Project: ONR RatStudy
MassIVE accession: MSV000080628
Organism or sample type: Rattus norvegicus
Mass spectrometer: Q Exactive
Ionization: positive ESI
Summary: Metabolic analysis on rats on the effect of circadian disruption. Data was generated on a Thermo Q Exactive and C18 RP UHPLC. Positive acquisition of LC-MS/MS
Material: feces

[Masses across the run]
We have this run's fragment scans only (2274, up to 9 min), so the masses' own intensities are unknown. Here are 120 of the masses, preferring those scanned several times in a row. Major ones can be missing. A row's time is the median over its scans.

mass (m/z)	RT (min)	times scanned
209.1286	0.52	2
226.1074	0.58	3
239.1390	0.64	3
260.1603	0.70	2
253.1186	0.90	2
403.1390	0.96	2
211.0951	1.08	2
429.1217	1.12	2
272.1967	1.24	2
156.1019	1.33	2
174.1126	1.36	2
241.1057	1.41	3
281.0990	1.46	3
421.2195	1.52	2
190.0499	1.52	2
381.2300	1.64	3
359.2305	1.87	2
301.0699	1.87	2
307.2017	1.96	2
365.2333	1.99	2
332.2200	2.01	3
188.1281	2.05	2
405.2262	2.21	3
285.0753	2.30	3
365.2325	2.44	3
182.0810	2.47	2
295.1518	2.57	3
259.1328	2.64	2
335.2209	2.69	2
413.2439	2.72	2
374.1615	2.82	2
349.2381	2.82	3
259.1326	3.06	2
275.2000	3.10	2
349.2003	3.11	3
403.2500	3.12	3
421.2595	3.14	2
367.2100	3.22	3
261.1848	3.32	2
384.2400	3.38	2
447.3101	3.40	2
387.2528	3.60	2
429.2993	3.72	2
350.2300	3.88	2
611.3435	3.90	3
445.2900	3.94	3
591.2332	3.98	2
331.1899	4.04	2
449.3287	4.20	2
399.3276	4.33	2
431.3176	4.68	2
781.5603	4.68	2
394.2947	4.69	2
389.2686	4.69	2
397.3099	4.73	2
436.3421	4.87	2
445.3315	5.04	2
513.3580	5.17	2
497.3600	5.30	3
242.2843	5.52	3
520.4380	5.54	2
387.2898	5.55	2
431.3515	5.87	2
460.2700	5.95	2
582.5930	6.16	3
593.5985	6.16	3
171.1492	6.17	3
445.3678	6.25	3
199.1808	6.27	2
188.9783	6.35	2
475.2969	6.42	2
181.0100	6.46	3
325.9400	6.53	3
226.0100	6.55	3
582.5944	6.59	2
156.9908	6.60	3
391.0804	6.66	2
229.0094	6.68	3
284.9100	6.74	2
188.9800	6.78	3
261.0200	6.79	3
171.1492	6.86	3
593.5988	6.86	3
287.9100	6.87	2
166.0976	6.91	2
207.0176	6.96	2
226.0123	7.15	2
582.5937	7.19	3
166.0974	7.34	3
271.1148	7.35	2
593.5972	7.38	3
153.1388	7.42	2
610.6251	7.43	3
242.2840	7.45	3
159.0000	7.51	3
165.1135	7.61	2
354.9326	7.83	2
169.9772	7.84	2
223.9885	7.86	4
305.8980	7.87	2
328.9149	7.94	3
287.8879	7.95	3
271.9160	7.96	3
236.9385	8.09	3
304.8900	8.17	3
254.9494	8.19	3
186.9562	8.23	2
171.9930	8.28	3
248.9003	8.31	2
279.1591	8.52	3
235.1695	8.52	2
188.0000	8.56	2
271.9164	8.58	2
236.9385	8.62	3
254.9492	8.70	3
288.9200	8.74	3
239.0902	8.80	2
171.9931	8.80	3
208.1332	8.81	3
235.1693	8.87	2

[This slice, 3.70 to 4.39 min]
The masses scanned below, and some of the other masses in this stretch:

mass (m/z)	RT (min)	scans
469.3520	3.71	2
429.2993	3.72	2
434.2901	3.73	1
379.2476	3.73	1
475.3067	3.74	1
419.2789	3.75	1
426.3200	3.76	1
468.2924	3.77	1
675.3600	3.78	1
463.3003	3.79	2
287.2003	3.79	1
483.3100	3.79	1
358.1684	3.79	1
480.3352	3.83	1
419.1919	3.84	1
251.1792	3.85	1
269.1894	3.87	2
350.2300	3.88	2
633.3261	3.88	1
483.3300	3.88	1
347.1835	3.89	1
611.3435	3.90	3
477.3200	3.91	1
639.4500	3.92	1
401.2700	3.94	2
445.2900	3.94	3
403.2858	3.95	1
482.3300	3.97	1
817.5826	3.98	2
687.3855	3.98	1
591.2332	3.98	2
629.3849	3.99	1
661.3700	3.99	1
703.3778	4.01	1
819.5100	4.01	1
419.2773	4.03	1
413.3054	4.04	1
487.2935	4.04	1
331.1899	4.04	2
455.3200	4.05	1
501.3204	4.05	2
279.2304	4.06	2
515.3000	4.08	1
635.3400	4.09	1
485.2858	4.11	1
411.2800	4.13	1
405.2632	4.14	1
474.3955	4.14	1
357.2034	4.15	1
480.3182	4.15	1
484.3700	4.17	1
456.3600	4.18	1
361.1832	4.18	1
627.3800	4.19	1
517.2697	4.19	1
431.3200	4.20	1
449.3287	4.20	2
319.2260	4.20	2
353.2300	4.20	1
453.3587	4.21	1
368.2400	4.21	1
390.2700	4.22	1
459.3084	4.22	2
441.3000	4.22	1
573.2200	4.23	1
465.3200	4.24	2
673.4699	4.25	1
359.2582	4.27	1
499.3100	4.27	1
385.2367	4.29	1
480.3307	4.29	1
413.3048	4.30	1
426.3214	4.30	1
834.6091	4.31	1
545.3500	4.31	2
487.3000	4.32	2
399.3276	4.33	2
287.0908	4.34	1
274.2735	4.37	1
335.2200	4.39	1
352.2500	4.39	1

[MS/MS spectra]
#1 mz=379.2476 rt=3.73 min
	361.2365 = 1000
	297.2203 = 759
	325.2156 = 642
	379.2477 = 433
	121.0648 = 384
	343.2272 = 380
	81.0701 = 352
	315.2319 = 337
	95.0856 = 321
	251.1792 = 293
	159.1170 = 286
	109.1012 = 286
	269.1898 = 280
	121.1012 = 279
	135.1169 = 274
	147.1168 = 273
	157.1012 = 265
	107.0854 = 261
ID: Likely formula C22H34O5 ([M+H]+, ion C22H35O5+).
Assigned peaks: 81.0701: C6H9+ | 95.0856: C7H11+ | 107.0854: C8H11+ | 109.1012: C8H13+ | 121.0648: C8H9O+ | 135.1169: C10H15+ | 147.1168: C11H15+ | 157.1012: C12H13+ | 159.1170: C12H15+ | 251.1792: C19H23+ | 269.1898: C19H25O+ | 297.2203: C21H29O+ | 315.2319: C21H31O2+ | 325.2156: C22H29O2+ | 343.2272: C22H31O3+ | 361.2365: C22H33O4+ | 379.2477: precursor

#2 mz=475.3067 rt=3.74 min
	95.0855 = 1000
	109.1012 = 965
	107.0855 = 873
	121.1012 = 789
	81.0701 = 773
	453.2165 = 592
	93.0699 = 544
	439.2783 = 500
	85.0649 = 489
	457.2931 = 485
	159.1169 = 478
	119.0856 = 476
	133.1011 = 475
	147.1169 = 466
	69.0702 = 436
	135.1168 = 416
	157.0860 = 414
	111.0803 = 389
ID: Formula only (level 4): ion C28H43O6+; adduct uncertain.
Assigned peaks: 69.0702: C5H9+ | 81.0701: C6H9+ | 85.0649: C5H9O+ | 93.0699: C7H9+ | 95.0855: C7H11+ | 107.0855: C8H11+ | 109.1012: C8H13+ | 111.0803: C7H11O+ | 119.0856: C9H11+ | 135.1168: C10H15+ | 147.1169: C11H15+ | 157.0860: C8H13O3+ | 159.1169: C12H15+ | 457.2931: C28H41O5+

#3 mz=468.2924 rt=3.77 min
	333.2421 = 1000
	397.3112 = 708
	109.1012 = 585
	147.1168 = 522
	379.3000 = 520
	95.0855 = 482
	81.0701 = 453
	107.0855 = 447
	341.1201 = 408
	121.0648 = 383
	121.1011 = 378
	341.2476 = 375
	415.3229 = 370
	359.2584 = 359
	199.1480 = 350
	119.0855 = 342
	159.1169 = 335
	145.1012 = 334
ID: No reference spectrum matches. No confident formula. By mass alone: 159.1169 C12H15+, 147.1168 C11H15+, 145.1012 C11H13+, 119.0855 C9H11+, 109.1012 C8H13+, 107.0855 C8H11+, 95.0855 C7H11+, 81.0701 C6H9+.

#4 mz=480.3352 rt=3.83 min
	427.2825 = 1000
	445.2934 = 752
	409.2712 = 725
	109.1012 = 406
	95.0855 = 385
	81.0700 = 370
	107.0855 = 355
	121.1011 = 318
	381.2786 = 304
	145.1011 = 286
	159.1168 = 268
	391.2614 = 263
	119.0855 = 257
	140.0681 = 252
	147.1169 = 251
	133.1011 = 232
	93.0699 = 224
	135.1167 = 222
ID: Likely formula C27H42O6 ([M+NH4]+, ion C27H46NO6+).
Assigned peaks: 81.0700: C6H9+ | 93.0699: C7H9+ | 95.0855: C7H11+ | 107.0855: C8H11+ | 109.1012: C8H13+ | 119.0855: C9H11+ | 135.1167: C10H15+ | 145.1011: C11H13+ | 147.1169: C11H15+ | 159.1168: C12H15+ | 381.2786: C26H37O2+ | 391.2614: C27H35O2+ | 409.2712: C27H37O3+ | 427.2825: C27H39O4+ | 445.2934: C27H41O5+

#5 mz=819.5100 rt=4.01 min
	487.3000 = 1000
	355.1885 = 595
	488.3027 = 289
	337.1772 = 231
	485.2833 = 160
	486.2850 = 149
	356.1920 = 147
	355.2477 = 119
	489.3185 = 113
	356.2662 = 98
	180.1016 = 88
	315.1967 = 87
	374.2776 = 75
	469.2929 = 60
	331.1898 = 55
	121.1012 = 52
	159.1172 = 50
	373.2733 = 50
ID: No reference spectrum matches. No confident formula. By mass alone: 159.1172 C12H15+.

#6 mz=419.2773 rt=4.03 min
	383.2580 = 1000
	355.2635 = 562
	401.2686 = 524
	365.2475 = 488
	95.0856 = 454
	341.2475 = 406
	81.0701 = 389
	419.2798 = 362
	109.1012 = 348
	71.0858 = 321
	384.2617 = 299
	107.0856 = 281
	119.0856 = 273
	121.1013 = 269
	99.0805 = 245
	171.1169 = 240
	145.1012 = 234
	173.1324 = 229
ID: Likely formula C25H38O5 ([M+H]+, ion C25H39O5+).
Assigned peaks: 71.0858: C5H11+ | 81.0701: C6H9+ | 95.0856: C7H11+ | 99.0805: C6H11O+ | 107.0856: C8H11+ | 109.1012: C8H13+ | 119.0856: C9H11+ | 145.1012: C11H13+ | 171.1169: C13H15+ | 173.1324: C13H17+ | 341.2475: C23H33O2+ | 355.2635: C24H35O2+ | 365.2475: C25H33O2+ | 383.2580: C25H35O3+ | 401.2686: C25H37O4+ | 419.2798: precursor

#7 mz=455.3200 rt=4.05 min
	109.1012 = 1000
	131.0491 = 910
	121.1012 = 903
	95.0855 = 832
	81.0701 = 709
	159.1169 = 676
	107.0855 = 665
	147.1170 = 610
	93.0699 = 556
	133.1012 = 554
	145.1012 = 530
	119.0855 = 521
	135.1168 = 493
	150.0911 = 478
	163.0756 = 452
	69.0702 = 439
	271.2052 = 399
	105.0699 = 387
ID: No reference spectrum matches. No confident formula. By mass alone: 159.1169 C12H15+, 147.1170 C11H15+, 145.1012 C11H13+, 135.1168 C10H15+, 119.0855 C9H11+, 109.1012 C8H13+, 107.0855 C8H11+, 105.0699 C8H9+, 95.0855 C7H11+, 93.0699 C7H9+, 81.0701 C6H9+, 69.0702 C5H9+.

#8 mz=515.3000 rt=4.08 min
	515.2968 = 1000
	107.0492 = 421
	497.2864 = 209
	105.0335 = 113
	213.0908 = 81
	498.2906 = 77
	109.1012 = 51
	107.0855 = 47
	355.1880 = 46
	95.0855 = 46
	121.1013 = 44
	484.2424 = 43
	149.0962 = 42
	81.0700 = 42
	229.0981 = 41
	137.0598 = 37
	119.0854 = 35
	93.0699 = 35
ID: Ion formula probably C30H43O7+.
Assigned peaks: 81.0700: C6H9+ | 93.0699: C7H9+ | 95.0855: C7H11+ | 105.0335: C7H5O+ | 107.0492: C7H7O+ | 107.0855: C8H11+ | 109.1012: C8H13+ | 119.0854: C9H11+ | 137.0598: C8H9O2+ | 149.0962: C10H13O+ | 213.0908: C14H13O2+ | 355.1880: C22H27O4+ | 497.2864: C30H41O6+ | 515.2968: precursor

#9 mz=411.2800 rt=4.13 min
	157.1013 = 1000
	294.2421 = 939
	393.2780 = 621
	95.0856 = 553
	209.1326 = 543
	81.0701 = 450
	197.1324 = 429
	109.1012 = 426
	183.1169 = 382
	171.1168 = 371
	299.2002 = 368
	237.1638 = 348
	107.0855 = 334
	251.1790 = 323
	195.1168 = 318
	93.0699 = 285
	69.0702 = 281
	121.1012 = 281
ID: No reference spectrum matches. No confident formula. By mass alone: 171.1168 C13H15+, 157.1013 C12H13+, 109.1012 C8H13+, 107.0855 C8H11+, 95.0856 C7H11+, 93.0699 C7H9+, 81.0701 C6H9+, 69.0702 C5H9+.

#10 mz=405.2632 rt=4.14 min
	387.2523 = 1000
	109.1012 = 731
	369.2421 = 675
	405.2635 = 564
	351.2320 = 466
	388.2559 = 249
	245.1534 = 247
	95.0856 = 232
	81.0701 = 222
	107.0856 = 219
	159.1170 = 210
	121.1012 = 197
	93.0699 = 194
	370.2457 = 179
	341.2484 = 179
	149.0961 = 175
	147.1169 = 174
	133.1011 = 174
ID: Level 3: related to the [M+H-2H2O]+ ion of Muricholic acid, CC(CCC(=O)O)C1CCC2C3C(O)C(O)C4CC(O)CCC4(C)C3CCC12C, with +O2 (+31.9898 Da). That gives C24H37O5+. The scaffold is a hypothesis.
Assigned peaks: 81.0701: C6H9+ | 93.0699: C7H9+ | 95.0856: C7H11+ | 107.0856: C8H11+ | 109.1012: C8H13+ | 147.1169: C11H15+ | 159.1170: C12H15+ | 245.1534: C16H21O2+ | 351.2320: C24H31O2+ | 369.2421: C24H33O3+ | 387.2523: C24H35O4+ | 405.2635: precursor

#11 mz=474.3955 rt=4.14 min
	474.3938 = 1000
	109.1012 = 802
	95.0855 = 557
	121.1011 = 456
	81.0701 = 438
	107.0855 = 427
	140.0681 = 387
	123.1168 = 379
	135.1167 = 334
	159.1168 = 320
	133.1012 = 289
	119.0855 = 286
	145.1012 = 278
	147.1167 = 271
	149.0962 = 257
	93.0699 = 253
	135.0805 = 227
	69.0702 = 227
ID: Likely formula C30H48O3 ([M+NH4]+, ion C30H52NO3+).
Assigned peaks: 69.0702: C5H9+ | 81.0701: C6H9+ | 93.0699: C7H9+ | 95.0855: C7H11+ | 107.0855: C8H11+ | 109.1012: C8H13+ | 119.0855: C9H11+ | 123.1168: C9H15+ | 135.0805: C9H11O+ | 135.1167: C10H15+ | 145.1012: C11H13+ | 147.1167: C11H15+ | 149.0962: C10H13O+ | 159.1168: C12H15+ | 474.3938: precursor

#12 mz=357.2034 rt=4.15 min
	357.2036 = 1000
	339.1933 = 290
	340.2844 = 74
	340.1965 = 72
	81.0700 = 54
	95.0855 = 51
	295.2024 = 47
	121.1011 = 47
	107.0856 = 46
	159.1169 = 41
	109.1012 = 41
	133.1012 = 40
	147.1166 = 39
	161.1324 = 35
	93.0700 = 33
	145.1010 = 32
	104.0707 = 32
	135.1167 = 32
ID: Likely formula C20H30O4 ([M+Na]+, ion C20H30NaO4+).
Assigned peaks: 81.0700: C6H9+ | 93.0700: C7H9+ | 95.0855: C7H11+ | 107.0856: C8H11+ | 109.1012: C8H13+ | 135.1167: C10H15+ | 145.1010: C11H13+ | 147.1166: C11H15+ | 159.1169: C12H15+ | 161.1324: C12H17+ | 295.2024: C19H28NaO+ | 339.1933: C20H28NaO3+ | 357.2036: precursor

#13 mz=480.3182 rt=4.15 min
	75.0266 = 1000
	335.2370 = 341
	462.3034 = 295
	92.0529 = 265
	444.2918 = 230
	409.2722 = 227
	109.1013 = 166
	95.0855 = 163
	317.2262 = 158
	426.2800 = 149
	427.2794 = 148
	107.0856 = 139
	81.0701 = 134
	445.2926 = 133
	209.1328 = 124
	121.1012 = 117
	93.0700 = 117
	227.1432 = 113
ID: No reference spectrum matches. No confident formula. By mass alone: 109.1013 C8H13+, 107.0856 C8H11+, 95.0855 C7H11+, 93.0700 C7H9+, 81.0701 C6H9+.

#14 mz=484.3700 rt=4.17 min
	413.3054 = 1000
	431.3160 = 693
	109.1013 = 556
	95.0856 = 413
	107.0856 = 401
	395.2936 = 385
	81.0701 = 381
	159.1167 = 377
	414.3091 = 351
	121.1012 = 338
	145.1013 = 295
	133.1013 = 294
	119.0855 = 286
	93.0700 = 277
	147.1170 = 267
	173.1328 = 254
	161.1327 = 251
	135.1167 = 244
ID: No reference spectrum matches. No confident formula. By mass alone: 173.1328 C13H17+, 161.1327 C12H17+, 159.1167 C12H15+, 147.1170 C11H15+, 145.1013 C11H13+, 135.1167 C10H15+, 119.0855 C9H11+, 109.1013 C8H13+, 107.0856 C8H11+, 95.0856 C7H11+, 93.0700 C7H9+, 81.0701 C6H9+.

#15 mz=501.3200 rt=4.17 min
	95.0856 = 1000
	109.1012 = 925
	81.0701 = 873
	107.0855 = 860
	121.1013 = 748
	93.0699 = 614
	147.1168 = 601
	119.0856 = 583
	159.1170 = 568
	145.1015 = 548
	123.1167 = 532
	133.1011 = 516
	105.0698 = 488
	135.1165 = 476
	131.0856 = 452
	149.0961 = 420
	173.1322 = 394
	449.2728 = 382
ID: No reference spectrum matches. Tentative formulas, best first: C30H45O6+, score 0.87. Under C30H45O6+: assigned ions: 173.1322 C13H17+, 159.1170 C12H15+, 149.0961 C10H13O+, 147.1168 C11H15+, 145.1015 C11H13+, 135.1165 C10H15+, 131.0856 C10H11+, 123.1167 C9H15+, 119.0856 C9H11+, 109.1012 C8H13+, 107.0855 C8H11+, 105.0698 C8H9+, 95.0856 C7H11+, 93.0699 C7H9+, 81.0701 C6H9+.

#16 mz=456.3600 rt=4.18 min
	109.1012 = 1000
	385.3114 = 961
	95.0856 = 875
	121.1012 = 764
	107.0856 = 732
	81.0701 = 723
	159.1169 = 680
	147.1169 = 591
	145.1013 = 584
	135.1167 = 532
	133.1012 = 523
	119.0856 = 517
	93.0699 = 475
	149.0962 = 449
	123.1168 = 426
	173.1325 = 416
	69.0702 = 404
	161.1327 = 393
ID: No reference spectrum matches. Tentative formulas, best first: C26H51NO3P+, score 0.10. By mass alone: 173.1325 C13H17+, 161.1327 C12H17+, 159.1169 C12H15+, 147.1169 C11H15+, 145.1013 C11H13+, 135.1167 C10H15+, 123.1168 C9H15+, 119.0856 C9H11+, 109.1012 C8H13+, 107.0856 C8H11+, 95.0856 C7H11+, 93.0699 C7H9+, 81.0701 C6H9+, 69.0702 C5H9+.

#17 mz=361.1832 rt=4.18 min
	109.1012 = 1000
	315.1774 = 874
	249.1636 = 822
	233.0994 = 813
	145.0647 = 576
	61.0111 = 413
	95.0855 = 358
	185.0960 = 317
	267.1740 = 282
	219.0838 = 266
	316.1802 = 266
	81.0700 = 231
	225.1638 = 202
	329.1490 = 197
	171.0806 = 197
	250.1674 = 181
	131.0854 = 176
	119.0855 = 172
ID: Ion formula probably C21H29O3S+.
Assigned peaks: 61.0111: C2H5S+ | 81.0700: C6H9+ | 95.0855: C7H11+ | 109.1012: C8H13+ | 119.0855: C9H11+ | 131.0854: C10H11+ | 145.0647: C10H9O+ | 171.0806: C12H11O+ | 185.0960: C13H13O+ | 219.0838: C13H15OS+ | 225.1638: C17H21+ | 233.0994: C14H17OS+ | 249.1636: C19H21+ | 267.1740: C19H23O+ | 315.1774: C20H27OS+

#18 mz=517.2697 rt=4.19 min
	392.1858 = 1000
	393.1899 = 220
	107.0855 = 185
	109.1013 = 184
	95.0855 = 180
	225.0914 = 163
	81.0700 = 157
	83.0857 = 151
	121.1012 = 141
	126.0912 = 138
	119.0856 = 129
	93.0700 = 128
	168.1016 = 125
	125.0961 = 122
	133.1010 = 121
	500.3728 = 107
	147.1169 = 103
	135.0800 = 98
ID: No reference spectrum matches. Tentative formulas, best first: C31H37N2O5+, score 0.09. By mass alone: 147.1169 C11H15+, 119.0856 C9H11+, 109.1013 C8H13+, 107.0855 C8H11+, 95.0855 C7H11+, 93.0700 C7H9+, 83.0857 C6H11+, 81.0700 C6H9+.

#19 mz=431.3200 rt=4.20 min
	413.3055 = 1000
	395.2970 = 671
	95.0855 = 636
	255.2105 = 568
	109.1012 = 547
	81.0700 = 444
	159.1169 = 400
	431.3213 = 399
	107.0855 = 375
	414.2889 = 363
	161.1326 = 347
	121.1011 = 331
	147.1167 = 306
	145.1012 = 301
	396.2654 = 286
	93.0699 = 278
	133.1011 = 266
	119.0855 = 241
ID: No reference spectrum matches. No confident formula. By mass alone: 161.1326 C12H17+, 159.1169 C12H15+, 147.1167 C11H15+, 145.1012 C11H13+, 119.0855 C9H11+, 109.1012 C8H13+, 107.0855 C8H11+, 95.0855 C7H11+, 93.0699 C7H9+, 81.0700 C6H9+.

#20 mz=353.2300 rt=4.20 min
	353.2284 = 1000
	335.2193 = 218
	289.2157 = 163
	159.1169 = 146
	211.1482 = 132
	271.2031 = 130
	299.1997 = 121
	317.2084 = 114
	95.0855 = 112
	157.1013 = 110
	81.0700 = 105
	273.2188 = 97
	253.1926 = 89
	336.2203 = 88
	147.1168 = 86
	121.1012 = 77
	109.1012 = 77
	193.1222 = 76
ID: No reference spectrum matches. No confident formula. Precursor loses H2O to 335.2193, 2 H2O to 317.2084, 3 H2O to 299.1997, CH2O2 + H2O to 289.2157. By mass alone: 159.1169 C12H15+, 157.1013 C12H13+, 147.1168 C11H15+, 109.1012 C8H13+, 95.0855 C7H11+, 81.0700 C6H9+.

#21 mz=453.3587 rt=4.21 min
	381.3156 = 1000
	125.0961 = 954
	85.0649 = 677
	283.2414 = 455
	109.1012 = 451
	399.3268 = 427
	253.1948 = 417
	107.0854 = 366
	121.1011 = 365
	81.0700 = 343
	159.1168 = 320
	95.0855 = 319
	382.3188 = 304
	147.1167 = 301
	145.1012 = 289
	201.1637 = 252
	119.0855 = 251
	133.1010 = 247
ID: Tentative: 5beta-Bufol (C27H48O5, [M+H]+), CC(CCCC(C)(O)CO)C1CCC2C3C(O)CC4CC(O)CCC4(C)C3CC(O)C12C, or a close isomer. Could also be CC(CO)C(O)CCC(C)C1CCC2C3C(O)CC4CC(O)CCC4(C)C3CC(O)C12C.
Assigned peaks: 107.0854: C8H11+ | 109.1012: C8H13+ | 119.0855: C9H11+ | 145.1012: C11H13+ | 147.1167: C11H15+ | 159.1168: C12H15+ | 201.1637: C15H21+ | 381.3156: C27H41O+ | 399.3268: C27H43O2+

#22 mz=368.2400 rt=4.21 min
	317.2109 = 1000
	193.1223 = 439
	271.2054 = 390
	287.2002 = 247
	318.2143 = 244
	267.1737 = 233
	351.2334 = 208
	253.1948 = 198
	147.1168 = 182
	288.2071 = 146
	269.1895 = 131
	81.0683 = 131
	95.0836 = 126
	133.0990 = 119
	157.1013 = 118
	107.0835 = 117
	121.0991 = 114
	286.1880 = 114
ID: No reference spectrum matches. No confident formula. By mass alone: 157.1013 C12H13+, 147.1168 C11H15+.

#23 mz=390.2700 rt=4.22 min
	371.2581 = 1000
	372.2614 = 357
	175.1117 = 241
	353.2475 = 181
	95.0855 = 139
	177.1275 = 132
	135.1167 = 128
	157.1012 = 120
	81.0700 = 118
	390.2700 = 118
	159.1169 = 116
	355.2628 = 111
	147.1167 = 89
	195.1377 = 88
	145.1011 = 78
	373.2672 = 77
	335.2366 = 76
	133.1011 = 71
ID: Ion formula probably C24H37O4+. What was isolated is the M+1 isotope of that ion.

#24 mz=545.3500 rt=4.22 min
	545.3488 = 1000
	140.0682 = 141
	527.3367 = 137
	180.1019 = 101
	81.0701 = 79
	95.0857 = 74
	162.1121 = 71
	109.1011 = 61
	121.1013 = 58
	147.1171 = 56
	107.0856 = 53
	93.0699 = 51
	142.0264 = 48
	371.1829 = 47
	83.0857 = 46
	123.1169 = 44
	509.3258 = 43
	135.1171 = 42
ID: Ion formula probably C32H49O7+. A better scan would help confirm this.
Assigned peaks: 81.0701: C6H9+ | 83.0857: C6H11+ | 93.0699: C7H9+ | 95.0857: C7H11+ | 107.0856: C8H11+ | 109.1011: C8H13+ | 123.1169: C9H15+ | 135.1171: C10H15+ | 142.0264: C6H6O4+• | 147.1171: C11H15+ | 371.1829: C22H27O5+ | 509.3258: C32H45O5+ | 527.3367: C32H47O6+ | 545.3488: precursor

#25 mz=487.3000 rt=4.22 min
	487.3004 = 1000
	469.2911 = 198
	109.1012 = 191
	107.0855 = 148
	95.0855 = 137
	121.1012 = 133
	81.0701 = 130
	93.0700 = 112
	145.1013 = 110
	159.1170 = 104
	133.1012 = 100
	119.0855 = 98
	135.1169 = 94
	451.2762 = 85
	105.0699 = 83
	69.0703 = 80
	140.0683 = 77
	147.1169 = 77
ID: Ion formula probably C27H44NaO6+. A better scan would help confirm this.
Assigned peaks: 69.0703: C5H9+ | 81.0701: C6H9+ | 93.0700: C7H9+ | 95.0855: C7H11+ | 105.0699: C8H9+ | 107.0855: C8H11+ | 109.1012: C8H13+ | 119.0855: C9H11+ | 135.1169: C10H15+ | 145.1013: C11H13+ | 147.1169: C11H15+ | 159.1170: C12H15+ | 469.2911: C27H42NaO5+ | 487.3004: precursor

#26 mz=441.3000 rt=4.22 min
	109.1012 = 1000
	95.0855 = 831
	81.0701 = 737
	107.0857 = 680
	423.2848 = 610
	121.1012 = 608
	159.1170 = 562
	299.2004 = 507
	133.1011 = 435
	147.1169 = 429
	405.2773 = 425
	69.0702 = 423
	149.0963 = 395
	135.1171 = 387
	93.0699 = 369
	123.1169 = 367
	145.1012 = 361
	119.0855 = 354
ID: Level 3: related to the [M+H-H2O]+ ion of Asiatic Acid, CC1CCC2(C(=O)O)CCC3(C)C(=CCC4C5(C)CC(O)C(O)C(C)(CO)C5CCC43C)C2C1C, with -C2H6 (-30.0470 Da). That gives C28H41O4+. The formula is firmer than the structure.
Assigned peaks: 69.0702: C5H9+ | 81.0701: C6H9+ | 93.0699: C7H9+ | 95.0855: C7H11+ | 107.0857: C8H11+ | 109.1012: C8H13+ | 119.0855: C9H11+ | 135.1171: C10H15+ | 145.1012: C11H13+ | 147.1169: C11H15+ | 159.1170: C12H15+ | 405.2773: C28H37O2+

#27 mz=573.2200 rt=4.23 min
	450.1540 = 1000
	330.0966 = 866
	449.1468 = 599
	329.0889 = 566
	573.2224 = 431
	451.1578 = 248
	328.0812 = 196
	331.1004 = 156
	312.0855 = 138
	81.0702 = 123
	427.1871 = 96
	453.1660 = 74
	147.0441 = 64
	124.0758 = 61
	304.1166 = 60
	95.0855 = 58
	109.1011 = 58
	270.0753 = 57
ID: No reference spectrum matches. No confident formula. By mass alone: 109.1011 C8H13+, 95.0855 C7H11+, 81.0702 C6H9+.

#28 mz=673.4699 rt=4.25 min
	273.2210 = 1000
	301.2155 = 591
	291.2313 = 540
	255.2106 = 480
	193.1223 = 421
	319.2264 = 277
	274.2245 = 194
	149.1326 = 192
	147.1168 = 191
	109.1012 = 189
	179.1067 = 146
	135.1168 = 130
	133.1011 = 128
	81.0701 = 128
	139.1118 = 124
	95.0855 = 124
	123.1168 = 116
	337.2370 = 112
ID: Ion formula C40H65O8+; adduct and structure open.
Assigned peaks: 81.0701: C6H9+ | 95.0855: C7H11+ | 109.1012: C8H13+ | 123.1168: C9H15+ | 135.1168: C10H15+ | 139.1118: C9H15O+ | 147.1168: C11H15+ | 149.1326: C11H17+ | 179.1067: C11H15O2+ | 193.1223: C12H17O2+ | 255.2106: C19H27+ | 273.2210: C19H29O+ | 291.2313: C19H31O2+ | 301.2155: C20H29O2+ | 319.2264: C20H31O3+ | 337.2370: C20H33O4+

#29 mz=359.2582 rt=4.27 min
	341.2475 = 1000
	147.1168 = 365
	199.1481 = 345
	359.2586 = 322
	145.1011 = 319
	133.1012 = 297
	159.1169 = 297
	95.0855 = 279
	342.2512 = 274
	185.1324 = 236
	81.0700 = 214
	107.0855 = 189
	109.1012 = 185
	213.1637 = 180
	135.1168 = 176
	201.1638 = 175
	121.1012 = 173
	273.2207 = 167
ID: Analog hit: Hyodeoxycholic acid | CC(CCC(=O)O)C1CCC2C3CC(O)C4CC(O)CCC4(C)C3CCC12C | [M+H-H2O]+ | delta -16.0313 | -CH4. That gives C23H35O3+. The link is tentative.
Assigned peaks: 95.0855: C7H11+ | 107.0855: C8H11+ | 109.1012: C8H13+ | 135.1168: C10H15+ | 145.1011: C11H13+ | 147.1168: C11H15+ | 159.1169: C12H15+ | 185.1324: C14H17+ | 199.1481: C15H19+ | 201.1638: C15H21+ | 213.1637: C16H21+ | 341.2475: C23H33O2+ | 359.2586: precursor

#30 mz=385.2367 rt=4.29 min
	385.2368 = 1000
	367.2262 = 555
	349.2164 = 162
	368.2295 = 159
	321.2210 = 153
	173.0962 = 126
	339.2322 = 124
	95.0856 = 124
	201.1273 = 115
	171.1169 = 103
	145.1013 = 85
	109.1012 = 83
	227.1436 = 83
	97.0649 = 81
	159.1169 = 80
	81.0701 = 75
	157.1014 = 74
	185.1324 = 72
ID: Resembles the [M+H-2H2O]+ spectrum of 3-alpha-7-beta-12-keto (CC(CCC(=O)O)C1CCC2C3C(O)CC4CC(O)CCC4(C)C3CC(=O)C12C, m/z 371.2581); the precursor differs by +O -H2. Ion formula C24H33O4+. Treat the relationship as a lead only.
Assigned peaks: 95.0856: C7H11+ | 145.1013: C11H13+ | 157.1014: C12H13+ | 159.1169: C12H15+ | 171.1169: C13H15+ | 173.0962: C12H13O+ | 185.1324: C14H17+ | 201.1273: C14H17O+ | 227.1436: C16H19O+ | 321.2210: C23H29O+ | 339.2322: C23H31O2+ | 349.2164: C24H29O2+ | 367.2262: C24H31O3+ | 385.2368: precursor

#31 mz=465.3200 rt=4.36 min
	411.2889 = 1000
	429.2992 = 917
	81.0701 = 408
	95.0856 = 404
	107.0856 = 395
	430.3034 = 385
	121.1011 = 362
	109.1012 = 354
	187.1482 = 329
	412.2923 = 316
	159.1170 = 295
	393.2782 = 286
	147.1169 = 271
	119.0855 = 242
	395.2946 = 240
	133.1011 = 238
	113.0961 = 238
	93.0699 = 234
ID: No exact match. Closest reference: Gymnemagenin, CC1(C)CC2C3=CCC4C5(C)CCC(O)C(C)(CO)C5CCC4(C)C3(C)CC(O)C2(CO)C(O)C1O ([M+H]+ 507.3680), shifted by -42.0470 (-C3H6). That gives C27H44O6 ([M+H]+). The link is tentative.
Assigned peaks: 81.0701: C6H9+ | 93.0699: C7H9+ | 95.0856: C7H11+ | 107.0856: C8H11+ | 109.1012: C8H13+ | 119.0855: C9H11+ | 147.1169: C11H15+ | 159.1170: C12H15+ | 187.1482: C14H19+ | 393.2782: C27H37O2+ | 411.2889: C27H39O3+ | 429.2992: C27H41O4+

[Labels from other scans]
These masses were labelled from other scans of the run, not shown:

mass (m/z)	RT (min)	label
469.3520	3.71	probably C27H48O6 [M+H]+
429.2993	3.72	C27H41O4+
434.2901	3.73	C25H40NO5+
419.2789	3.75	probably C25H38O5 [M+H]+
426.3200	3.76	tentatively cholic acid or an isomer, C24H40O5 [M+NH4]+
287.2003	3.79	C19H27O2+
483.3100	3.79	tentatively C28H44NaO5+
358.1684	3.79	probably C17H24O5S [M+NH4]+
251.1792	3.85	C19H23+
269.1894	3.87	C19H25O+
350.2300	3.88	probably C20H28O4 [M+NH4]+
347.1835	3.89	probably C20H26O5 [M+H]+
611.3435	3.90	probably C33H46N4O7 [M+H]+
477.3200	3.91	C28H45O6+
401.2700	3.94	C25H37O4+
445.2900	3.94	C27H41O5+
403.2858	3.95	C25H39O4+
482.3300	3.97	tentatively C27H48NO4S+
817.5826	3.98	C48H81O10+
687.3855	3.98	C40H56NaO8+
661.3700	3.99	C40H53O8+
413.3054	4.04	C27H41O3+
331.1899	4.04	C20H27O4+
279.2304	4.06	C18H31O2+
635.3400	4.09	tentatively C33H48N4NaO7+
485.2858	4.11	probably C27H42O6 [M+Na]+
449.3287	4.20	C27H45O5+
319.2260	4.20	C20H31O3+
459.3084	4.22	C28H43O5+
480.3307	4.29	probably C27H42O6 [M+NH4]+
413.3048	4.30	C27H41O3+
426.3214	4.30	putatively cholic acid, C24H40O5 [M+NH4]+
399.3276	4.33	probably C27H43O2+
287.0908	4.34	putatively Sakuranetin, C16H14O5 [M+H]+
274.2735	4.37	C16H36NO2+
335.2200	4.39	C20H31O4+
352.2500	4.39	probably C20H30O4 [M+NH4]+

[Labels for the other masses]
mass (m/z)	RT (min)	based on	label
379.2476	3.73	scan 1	probably C22H34O5 [M+H]+
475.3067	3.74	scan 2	C28H43O6+
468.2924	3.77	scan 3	no label
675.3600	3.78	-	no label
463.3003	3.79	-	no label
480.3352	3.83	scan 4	probably C27H42O6 [M+NH4]+
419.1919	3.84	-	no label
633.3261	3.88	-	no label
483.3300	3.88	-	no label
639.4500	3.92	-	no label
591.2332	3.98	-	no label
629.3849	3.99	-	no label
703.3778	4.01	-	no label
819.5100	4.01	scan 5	no label
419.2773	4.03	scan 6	probably C25H38O5 [M+H]+
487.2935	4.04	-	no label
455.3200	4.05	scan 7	no label
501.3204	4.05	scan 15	no label
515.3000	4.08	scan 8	tentatively C30H43O7+
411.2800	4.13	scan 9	no label
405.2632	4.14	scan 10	C24H37O5+
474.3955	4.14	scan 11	probably C30H48O3 [M+NH4]+
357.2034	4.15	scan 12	probably C20H30O4 [M+Na]+
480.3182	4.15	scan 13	no label
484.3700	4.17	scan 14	no label
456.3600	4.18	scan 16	no label
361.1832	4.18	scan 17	tentatively C21H29O3S+
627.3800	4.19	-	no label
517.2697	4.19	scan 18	no label
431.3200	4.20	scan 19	no label
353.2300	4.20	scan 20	no label
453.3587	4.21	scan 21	tentatively 5beta-Bufol or an isomer, C27H48O5 [M+H]+
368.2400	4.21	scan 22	no label
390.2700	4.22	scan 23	perhaps an isotope peak of C24H37O4+
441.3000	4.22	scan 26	C28H41O4+
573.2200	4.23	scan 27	no label
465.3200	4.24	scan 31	probably C27H44O6 [M+H]+
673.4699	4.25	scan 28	C40H65O8+
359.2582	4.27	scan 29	C23H35O3+
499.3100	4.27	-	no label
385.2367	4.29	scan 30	C24H33O4+
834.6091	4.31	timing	probably [2M+NH4]+ of the molecule that gives 426.3214 (putatively cholic acid)
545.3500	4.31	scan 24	tentatively C32H49O7+
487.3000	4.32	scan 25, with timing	probably [M+Na]+ of the molecule that gives 465.3200 (C27H44O6)

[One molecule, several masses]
- At 4.24 min, 2 masses probably come from one molecule, C27H44O6: 465.3200 [M+H]+ and 487.3000 [M+Na]+.
- At 4.30 min, 2 masses probably come from one molecule, putatively cholic acid (C24H40O5): 426.3214 [M+NH4]+ and 834.6091 [2M+NH4]+.